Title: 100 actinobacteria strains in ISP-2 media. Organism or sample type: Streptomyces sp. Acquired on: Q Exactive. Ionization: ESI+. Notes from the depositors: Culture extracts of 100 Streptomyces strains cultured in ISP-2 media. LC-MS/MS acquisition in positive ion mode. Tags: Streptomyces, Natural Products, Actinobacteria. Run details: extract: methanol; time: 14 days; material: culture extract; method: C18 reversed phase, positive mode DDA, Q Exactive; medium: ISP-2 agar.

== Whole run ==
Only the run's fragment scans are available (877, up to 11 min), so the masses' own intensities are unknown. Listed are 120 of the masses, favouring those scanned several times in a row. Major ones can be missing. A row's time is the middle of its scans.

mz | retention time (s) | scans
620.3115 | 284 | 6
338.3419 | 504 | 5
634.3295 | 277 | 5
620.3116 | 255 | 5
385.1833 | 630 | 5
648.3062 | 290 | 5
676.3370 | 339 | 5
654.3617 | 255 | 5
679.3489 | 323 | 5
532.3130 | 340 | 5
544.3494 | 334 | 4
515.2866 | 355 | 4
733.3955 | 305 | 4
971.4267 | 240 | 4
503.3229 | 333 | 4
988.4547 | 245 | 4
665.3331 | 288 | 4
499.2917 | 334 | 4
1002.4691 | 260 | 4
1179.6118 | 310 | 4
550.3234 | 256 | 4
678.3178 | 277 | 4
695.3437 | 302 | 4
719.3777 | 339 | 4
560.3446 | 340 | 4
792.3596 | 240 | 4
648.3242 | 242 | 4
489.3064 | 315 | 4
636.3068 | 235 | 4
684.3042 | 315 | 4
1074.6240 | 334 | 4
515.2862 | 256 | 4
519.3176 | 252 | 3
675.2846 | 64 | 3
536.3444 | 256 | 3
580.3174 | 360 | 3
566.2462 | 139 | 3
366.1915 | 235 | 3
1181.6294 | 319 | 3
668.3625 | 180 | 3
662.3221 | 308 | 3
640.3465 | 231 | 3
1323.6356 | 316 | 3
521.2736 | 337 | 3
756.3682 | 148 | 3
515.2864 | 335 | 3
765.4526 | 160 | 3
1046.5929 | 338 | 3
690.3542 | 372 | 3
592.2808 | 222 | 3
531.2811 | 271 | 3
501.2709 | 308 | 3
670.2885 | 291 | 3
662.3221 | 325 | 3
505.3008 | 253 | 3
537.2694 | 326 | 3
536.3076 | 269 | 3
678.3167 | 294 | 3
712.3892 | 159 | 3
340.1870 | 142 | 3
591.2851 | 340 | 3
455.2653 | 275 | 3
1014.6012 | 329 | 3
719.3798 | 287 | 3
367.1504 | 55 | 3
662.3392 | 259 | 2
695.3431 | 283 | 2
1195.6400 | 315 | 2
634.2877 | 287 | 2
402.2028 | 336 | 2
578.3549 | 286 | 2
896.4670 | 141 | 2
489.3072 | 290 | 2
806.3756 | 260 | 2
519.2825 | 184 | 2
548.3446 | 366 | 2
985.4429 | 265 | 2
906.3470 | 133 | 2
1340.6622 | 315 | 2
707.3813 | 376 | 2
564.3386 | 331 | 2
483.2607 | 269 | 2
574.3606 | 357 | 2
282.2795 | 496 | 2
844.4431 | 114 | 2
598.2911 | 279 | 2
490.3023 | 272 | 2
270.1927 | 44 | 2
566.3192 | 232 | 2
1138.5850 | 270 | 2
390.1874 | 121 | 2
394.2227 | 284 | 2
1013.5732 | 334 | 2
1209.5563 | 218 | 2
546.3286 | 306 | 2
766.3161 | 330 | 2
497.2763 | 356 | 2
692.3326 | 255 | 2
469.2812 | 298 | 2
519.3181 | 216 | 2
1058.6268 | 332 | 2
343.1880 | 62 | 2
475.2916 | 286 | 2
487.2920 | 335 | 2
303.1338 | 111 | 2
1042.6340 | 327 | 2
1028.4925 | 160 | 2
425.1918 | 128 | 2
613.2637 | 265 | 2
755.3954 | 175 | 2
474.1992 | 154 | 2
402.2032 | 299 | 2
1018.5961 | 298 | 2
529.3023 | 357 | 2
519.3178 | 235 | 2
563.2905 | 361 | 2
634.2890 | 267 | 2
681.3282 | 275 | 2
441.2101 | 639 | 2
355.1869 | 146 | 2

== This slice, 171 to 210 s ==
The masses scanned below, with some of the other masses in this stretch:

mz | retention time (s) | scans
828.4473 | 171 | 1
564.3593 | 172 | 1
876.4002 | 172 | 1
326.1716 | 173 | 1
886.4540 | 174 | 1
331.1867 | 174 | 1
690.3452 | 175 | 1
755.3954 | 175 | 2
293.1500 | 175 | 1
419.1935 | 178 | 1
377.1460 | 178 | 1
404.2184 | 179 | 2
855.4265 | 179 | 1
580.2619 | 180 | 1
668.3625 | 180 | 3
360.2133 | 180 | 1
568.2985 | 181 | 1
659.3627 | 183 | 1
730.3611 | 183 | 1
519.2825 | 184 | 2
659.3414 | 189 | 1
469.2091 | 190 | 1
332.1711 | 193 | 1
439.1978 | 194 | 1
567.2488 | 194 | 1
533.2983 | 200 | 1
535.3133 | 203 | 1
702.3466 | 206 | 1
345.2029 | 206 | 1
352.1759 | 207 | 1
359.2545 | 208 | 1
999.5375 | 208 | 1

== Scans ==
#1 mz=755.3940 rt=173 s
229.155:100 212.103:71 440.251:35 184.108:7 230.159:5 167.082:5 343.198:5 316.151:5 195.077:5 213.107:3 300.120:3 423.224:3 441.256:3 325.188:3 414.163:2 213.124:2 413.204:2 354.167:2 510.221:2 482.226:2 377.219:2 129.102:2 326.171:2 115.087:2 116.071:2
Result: Ion C33H55N8O12+, likely [M+H]+ of C33H54N8O12; structure open. Confidence 0.93.
Fragment ions: 229.155 C11H21N2O3+; 212.103 C9H14N3O3+; 195.077 C9H11N2O3+; 184.108 C8H14N3O2+; 167.082 C8H11N2O2+

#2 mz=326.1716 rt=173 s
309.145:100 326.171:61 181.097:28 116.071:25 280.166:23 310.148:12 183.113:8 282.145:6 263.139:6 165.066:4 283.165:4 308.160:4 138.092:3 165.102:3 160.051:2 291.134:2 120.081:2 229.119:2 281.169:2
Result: Ion C15H24N3O5+, likely [M+H]+ of C15H23N3O5; structure open. Confidence 0.76.
Fragment ions: 326.171 C15H24N3O5+ precursor; 309.145 C15H21N2O5+ (loss of NH3); 282.145 C13H20N3O4+ (loss of C2H4O); 280.166 C14H22N3O3+ (loss of CH2O2); 263.139 C14H19N2O3+ (loss of CH5NO2); 183.113 C9H15N2O2+; 181.097 C9H13N2O2+; 116.071 C5H10NO2+

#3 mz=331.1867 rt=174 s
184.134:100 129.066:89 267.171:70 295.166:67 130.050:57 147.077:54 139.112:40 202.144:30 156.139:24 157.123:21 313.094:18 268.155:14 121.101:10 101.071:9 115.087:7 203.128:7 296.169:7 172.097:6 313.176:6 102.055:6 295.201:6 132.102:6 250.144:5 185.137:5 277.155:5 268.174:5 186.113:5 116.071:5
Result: Ion C15H27N2O6+, likely [M+H]+ of C15H26N2O6; structure open. Confidence 0.99.
Fragment ions: 313.176 C15H25N2O5+ (loss of H2O); 295.166 C15H23N2O4+ (loss of 2 H2O); 277.155 C15H21N2O3+ (loss of 3 H2O); 268.155 C14H22NO4+ (loss of CH5NO2); 267.171 C14H23N2O3+ (loss of CH2O2 + H2O); 250.144 C14H20NO3+; 203.128 C10H19O4+; 202.144 C10H20NO3+; 186.113 C9H16NO3+; 184.134 C10H18NO2+; 172.097 C8H14NO3+; 157.123 C9H17O2+; 156.139 C9H18NO+; 147.077 C5H11N2O3+; 139.112 C9H15O+; 132.102 C6H14NO2+; 130.050 C5H8NO3+; 129.066 C5H9N2O2+; 121.101 C9H13+; 116.071 C5H10NO2+; 115.087 C5H11N2O+; 102.055 C4H8NO2+; 101.071 C4H9N2O+

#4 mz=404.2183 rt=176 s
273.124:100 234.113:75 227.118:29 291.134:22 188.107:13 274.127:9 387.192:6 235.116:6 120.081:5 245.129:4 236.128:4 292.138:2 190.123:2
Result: Ion formula C21H30N3O5+; adduct and structure open. Confidence 0.99. Likely class: Carboxylic acids and derivatives.
Fragment ions: 387.192 C21H27N2O5+ (loss of NH3); 291.134 C15H19N2O4+; 273.124 C15H17N2O3+; 245.129 C14H17N2O2+; 234.113 C13H16NO3+; 227.118 C14H15N2O+; 188.107 C12H14NO+

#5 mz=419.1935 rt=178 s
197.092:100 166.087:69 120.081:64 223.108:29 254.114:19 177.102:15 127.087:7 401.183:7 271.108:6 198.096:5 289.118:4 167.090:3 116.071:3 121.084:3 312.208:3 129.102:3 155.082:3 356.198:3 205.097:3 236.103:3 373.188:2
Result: Ion C20H27N4O6+, likely [M+H]+ of C20H26N4O6; structure open. Confidence 0.96.
Fragment ions: 401.183 C20H25N4O5+ (loss of H2O); 271.108 C15H15N2O3+; 254.114 C11H16N3O4+; 223.108 C11H15N2O3+; 197.092 C9H13N2O3+; 177.102 C10H13N2O+; 166.087 C9H12NO2+; 127.087 C6H11N2O+

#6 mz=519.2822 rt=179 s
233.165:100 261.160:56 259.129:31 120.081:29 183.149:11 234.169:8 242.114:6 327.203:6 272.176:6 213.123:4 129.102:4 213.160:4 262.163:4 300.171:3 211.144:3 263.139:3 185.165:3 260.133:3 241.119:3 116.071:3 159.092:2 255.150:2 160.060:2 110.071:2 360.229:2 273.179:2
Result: Ion C26H39N4O7+, likely [M+H]+ of C26H38N4O7; structure open. Confidence 0.88.
Fragment ions: 327.203 C15H27N4O4+; 272.176 C16H22N3O+; 261.160 C15H21N2O2+; 259.129 C11H19N2O5+; 242.114 C10H16N3O4+; 233.165 C14H21N2O+; 213.123 C10H17N2O3+; 183.149 C10H19N2O+

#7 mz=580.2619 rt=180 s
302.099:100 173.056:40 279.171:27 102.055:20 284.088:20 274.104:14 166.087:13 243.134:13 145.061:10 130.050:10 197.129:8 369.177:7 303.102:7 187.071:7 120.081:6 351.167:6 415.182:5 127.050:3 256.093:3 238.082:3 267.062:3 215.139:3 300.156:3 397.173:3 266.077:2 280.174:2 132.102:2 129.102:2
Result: Tentative composition C26H38N5O10+. Confidence 0.78.
Possible structures for C26H37N5O10 [M+H]+ (probability): CC(C)CC(NC(=O)C(Cc1ccccc1)NC(=O)C(CC(=O)O)NC(=O)C(CC(=O)O)NC(=O)C(C)N)C(=O)O (in silico), p=8%; CC(C)CC(NC(=O)C(CC(N)=O)NC(=O)C(CO)NC(=O)CCC(=O)O)C(=O)NC(Cc1ccccc1)C(=O)O (in silico), p=4%; other, p=88%
Fragment ions: 415.182 C17H27N4O8+; 302.099 C11H16N3O7+; 284.088 C11H14N3O6+; 279.171 C15H23N2O3+; 274.104 C10H16N3O6+; 243.134 C11H19N2O4+; 197.129 C10H17N2O2+; 187.071 C7H11N2O4+; 173.056 C6H9N2O4+; 166.087 C9H12NO2+; 145.061 C5H9N2O3+; 130.050 C5H8NO3+; 102.055 C4H8NO2+

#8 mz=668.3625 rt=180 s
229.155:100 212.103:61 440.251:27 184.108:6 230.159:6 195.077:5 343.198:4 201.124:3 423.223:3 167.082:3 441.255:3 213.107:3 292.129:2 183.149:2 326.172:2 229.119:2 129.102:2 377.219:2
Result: Ion C30H50N7O10+, likely [M+H]+ of C30H49N7O10; structure open. Confidence 0.99. Likely class: Peptidomimetics.
Fragment ions: 229.155 C11H21N2O3+; 212.103 C9H14N3O3+; 195.077 C9H11N2O3+; 184.108 C8H14N3O2+

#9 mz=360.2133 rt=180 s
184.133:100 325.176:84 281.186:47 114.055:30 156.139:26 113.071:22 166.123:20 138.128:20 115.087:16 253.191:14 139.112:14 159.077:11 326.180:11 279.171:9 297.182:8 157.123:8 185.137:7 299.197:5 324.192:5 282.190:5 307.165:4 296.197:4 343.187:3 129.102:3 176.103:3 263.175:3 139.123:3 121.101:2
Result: Ion C16H30N3O6+, likely [M+H]+ of C16H29N3O6; structure open. Confidence 0.81.
Possible structures for C16H29N3O6 [M+H]+ (probability): NC(=O)NCCCC(NC(=O)CCCCCCCCC(=O)O)C(=O)O (in silico), p=24%; other, p=76%
Fragment ions: 325.176 C16H25N2O5+ (loss of H2O + NH3); 324.192 C16H26N3O4+ (loss of 2 H2O); 307.165 C16H23N2O4+ (loss of 2 H2O + NH3); 299.197 C15H27N2O4+ (loss of CH3NO2); 297.182 C15H25N2O4+ (loss of CH5NO2); 296.197 C15H26N3O3+ (loss of CH2O2 + H2O); 281.186 C15H25N2O3+ (loss of CH5NO3); 279.171 C15H23N2O3+; 253.191 C14H25N2O2+; 184.133 C10H18NO2+; 166.123 C10H16NO+; 159.077 C6H11N2O3+; 157.123 C9H17O2+; 156.139 C9H18NO+; 139.112 C9H15O+; 138.128 C9H16N+; 115.087 C5H11N2O+; 114.055 C5H8NO2+; 113.071 C5H9N2O+

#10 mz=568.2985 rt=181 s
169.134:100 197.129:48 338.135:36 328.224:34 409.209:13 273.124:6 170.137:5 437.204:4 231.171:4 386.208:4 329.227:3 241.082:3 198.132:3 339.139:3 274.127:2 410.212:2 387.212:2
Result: Ion C26H42N5O9+, likely [M+H]+ of C26H41N5O9; structure open. Confidence 0.97.
Possible structures for C26H41N5O9 [M+H]+ (probability): CC(C)CC(NC(=O)C(NC(=O)C1CCCN1C(=O)C(CCC(=O)O)NC(=O)C1CCC(=O)N1)C(C)C)C(=O)O (in silico), p=8%; CCC(C)C(NC(=O)C(NC(=O)C1CCCN1C(=O)C(CCC(=O)O)NC(=O)C1CCC(=O)N1)C(C)C)C(=O)O (in silico), p=3%; other, p=89%
Fragment ions: 437.204 C20H29N4O7+; 409.209 C19H29N4O6+; 338.135 C15H20N3O6+; 328.224 C16H30N3O4+; 273.124 C15H17N2O3+; 231.171 C11H23N2O3+; 197.129 C10H17N2O2+; 169.134 C9H17N2O+

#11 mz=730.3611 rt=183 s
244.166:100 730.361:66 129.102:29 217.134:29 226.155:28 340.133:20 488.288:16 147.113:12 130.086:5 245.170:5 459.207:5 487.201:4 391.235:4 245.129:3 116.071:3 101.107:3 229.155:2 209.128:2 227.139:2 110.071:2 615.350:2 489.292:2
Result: Ion C35H52N7O8S+, likely [M+H]+ of C35H51N7O8S; structure open. Confidence 0.95.
Possible structures for C35H51N7O8S [M+H]+ (probability): CSCCC(NC(=O)C1CCC(=O)N1)C(=O)N1CCCC1C(=O)NC(Cc1ccccc1)C(=O)N1CCCC1C(=O)NC(CCCCN)C(=O)O (in silico), p=23%; other, p=77%
Fragment ions: 730.361 C35H52N7O8S+ precursor; 487.201 C24H31N4O5S+; 244.166 C11H22N3O3+; 226.155 C11H20N3O2+; 217.134 C13H17N2O+; 147.113 C6H15N2O2+; 130.086 C6H12NO2+; 129.102 C6H13N2O+

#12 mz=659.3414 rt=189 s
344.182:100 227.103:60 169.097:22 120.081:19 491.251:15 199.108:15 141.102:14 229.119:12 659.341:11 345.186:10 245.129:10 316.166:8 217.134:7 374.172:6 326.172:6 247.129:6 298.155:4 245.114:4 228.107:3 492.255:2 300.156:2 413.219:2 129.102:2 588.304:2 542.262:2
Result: Ion C32H47N6O9+, likely [M+H]+ of C32H46N6O9; structure open. Confidence 1.00.
Possible structures for C32H46N6O9 [M+H]+ (probability): CC(N)C(=O)N1CCCC1C(=O)NC(Cc1ccccc1)C(=O)N1CCCC1C(=O)NC(CCC(=O)O)C(=O)NC(C(=O)O)C(C)C (in silico), p=23%; other, p=77%
Fragment ions: 659.341 C32H47N6O9+ precursor; 491.251 C24H35N4O7+; 374.172 C19H24N3O5+; 344.182 C15H26N3O6+; 326.172 C15H24N3O5+; 316.166 C17H22N3O3+; 298.155 C17H20N3O2+; 245.129 C14H17N2O2+; 217.134 C13H17N2O+; 199.108 C9H15N2O3+; 169.097 C8H13N2O2+; 141.102 C7H13N2O+

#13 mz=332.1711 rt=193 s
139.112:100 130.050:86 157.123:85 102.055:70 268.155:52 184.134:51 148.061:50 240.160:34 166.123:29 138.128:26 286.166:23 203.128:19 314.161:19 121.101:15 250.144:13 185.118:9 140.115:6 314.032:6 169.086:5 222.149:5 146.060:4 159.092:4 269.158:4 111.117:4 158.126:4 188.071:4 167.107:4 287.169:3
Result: Ion C15H26NO7+, likely [M+H]+ of C15H25NO7; structure open. Confidence 0.99.
Fragment ions: 314.161 C15H24NO6+ (loss of H2O); 286.166 C14H24NO5+ (loss of CH2O2); 268.155 C14H22NO4+ (loss of CH2O2 + H2O); 250.144 C14H20NO3+; 240.160 C13H22NO3+ (loss of C2H4O4); 222.149 C13H20NO2+; 203.128 C10H19O4+; 185.118 C10H17O3+; 184.134 C10H18NO2+; 169.086 C9H13O3+; 166.123 C10H16NO+; 157.123 C9H17O2+; 148.061 C5H10NO4+; 146.060 C9H8NO+; 139.112 C9H15O+; 138.128 C9H16N+; 130.050 C5H8NO3+; 121.101 C9H13+; 111.117 C8H15+; 102.055 C4H8NO2+

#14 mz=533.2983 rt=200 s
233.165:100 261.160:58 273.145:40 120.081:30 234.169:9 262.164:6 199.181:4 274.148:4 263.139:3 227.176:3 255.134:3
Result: Tentative composition C27H41N4O7+. Confidence 0.80.
Fragment ions: 273.145 C12H21N2O5+; 261.160 C15H21N2O2+; 233.165 C14H21N2O+; 199.181 C11H23N2O+

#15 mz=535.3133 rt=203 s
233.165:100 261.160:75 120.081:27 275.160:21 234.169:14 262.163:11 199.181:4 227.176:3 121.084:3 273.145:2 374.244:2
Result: Ranked ion formulas (unconfirmed): C27H43N4O7+, score 0.10.

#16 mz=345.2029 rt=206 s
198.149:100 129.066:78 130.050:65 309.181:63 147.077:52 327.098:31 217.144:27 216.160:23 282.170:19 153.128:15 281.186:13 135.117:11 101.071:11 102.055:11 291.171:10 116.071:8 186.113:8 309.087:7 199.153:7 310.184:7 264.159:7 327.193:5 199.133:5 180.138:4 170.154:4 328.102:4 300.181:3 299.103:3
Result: Ion C16H29N2O6+, likely [M+H]+ of C16H28N2O6; structure open. Confidence 0.99.
Possible structures for C16H28N2O6 [M+H]+ (probability): NC(=O)CCC(NC(=O)CCCCCCCCCC(=O)O)C(=O)O (in silico), p=21%; other, p=79%
Fragment ions: 327.193 C16H27N2O5+ (loss of H2O); 309.181 C16H25N2O4+ (loss of 2 H2O); 291.171 C16H23N2O3+ (loss of 3 H2O); 282.170 C15H24NO4+ (loss of CH5NO2); 281.186 C15H25N2O3+ (loss of CH2O2 + H2O); 264.159 C15H22NO3+; 217.144 C11H21O4+; 216.160 C11H22NO3+; 199.133 C11H19O3+; 198.149 C11H20NO2+; 186.113 C9H16NO3+; 180.138 C11H18NO+; 153.128 C10H17O+; 147.077 C5H11N2O3+; 135.117 C10H15+; 130.050 C5H8NO3+; 129.066 C5H9N2O2+; 116.071 C5H10NO2+; 102.055 C4H8NO2+; 101.071 C4H9N2O+

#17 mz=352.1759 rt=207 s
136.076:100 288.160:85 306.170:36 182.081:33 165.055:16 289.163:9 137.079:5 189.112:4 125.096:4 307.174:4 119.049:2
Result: Ion C18H26NO6+, likely [M+H]+ of C18H25NO6; structure open. Confidence 0.97.
Possible structures for C18H25NO6 [M+H]+ (probability): O=C(O)CCCCCCCC(=O)NC(Cc1ccc(O)cc1)C(=O)O (in silico), p=22%; other, p=78%
Fragment ions: 306.170 C17H24NO4+ (loss of CH2O2); 288.160 C17H22NO3+ (loss of CH2O2 + H2O); 189.112 C9H17O4+; 182.081 C9H12NO3+; 165.055 C9H9O3+; 136.076 C8H10NO+; 125.096 C8H13O+

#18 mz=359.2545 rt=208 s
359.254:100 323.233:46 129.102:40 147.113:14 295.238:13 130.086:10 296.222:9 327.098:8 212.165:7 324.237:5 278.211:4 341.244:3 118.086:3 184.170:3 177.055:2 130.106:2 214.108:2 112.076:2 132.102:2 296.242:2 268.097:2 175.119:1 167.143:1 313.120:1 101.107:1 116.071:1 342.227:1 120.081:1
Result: Ion C18H35N2O5+, likely [M+H]+ of C18H34N2O5; structure open. Confidence 0.98. Likely class: Carboxylic acids and derivatives.
Fragment ions: 359.254 C18H35N2O5+ precursor; 341.244 C18H33N2O4+ (loss of H2O); 323.233 C18H31N2O3+ (loss of 2 H2O); 296.222 C17H30NO3+ (loss of CH5NO2); 295.238 C17H31N2O2+ (loss of CH2O2 + H2O); 278.211 C17H28NO2+; 214.108 C10H16NO4+; 212.165 C12H22NO2+; 184.170 C11H22NO+; 177.055 C10H9O3+; 147.113 C6H15N2O2+; 130.086 C6H12NO2+; 129.102 C6H13N2O+; 118.086 C5H12NO2+; 112.076 C6H10NO+

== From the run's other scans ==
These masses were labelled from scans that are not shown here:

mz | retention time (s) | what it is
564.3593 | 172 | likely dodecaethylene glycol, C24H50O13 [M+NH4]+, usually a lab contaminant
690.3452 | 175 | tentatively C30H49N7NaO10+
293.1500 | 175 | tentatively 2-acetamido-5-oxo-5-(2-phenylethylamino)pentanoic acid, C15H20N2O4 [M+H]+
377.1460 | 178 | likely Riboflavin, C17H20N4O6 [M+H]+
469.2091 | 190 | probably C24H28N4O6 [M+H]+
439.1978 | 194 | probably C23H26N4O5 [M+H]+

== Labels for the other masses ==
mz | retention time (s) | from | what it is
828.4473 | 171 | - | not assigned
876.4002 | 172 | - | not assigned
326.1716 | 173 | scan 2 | probably C15H23N3O5 [M+H]+
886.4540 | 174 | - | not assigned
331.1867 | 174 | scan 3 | probably C15H26N2O6 [M+H]+
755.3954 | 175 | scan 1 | probably C33H54N8O12 [M+H]+
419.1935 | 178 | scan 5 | probably C20H26N4O6 [M+H]+
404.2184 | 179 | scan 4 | C21H30N3O5+
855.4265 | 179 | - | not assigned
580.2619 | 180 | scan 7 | tentatively C26H38N5O10+
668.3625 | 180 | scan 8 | probably C30H49N7O10 [M+H]+
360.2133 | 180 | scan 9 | probably C16H29N3O6 [M+H]+
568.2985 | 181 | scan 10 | probably C26H41N5O9 [M+H]+
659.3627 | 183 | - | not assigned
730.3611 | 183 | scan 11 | probably C35H51N7O8S [M+H]+
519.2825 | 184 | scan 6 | probably C26H38N4O7 [M+H]+
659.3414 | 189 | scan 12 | probably C32H46N6O9 [M+H]+
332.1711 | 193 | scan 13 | probably C15H25NO7 [M+H]+
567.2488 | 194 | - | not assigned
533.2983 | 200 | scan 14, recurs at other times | tentatively C27H41N4O7+ (perhaps background, or a peak's tail)
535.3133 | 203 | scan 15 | not assigned
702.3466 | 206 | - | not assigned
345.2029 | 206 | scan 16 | probably C16H28N2O6 [M+H]+
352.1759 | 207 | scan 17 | probably C18H25NO6 [M+H]+
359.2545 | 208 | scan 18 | probably C18H34N2O5 [M+H]+
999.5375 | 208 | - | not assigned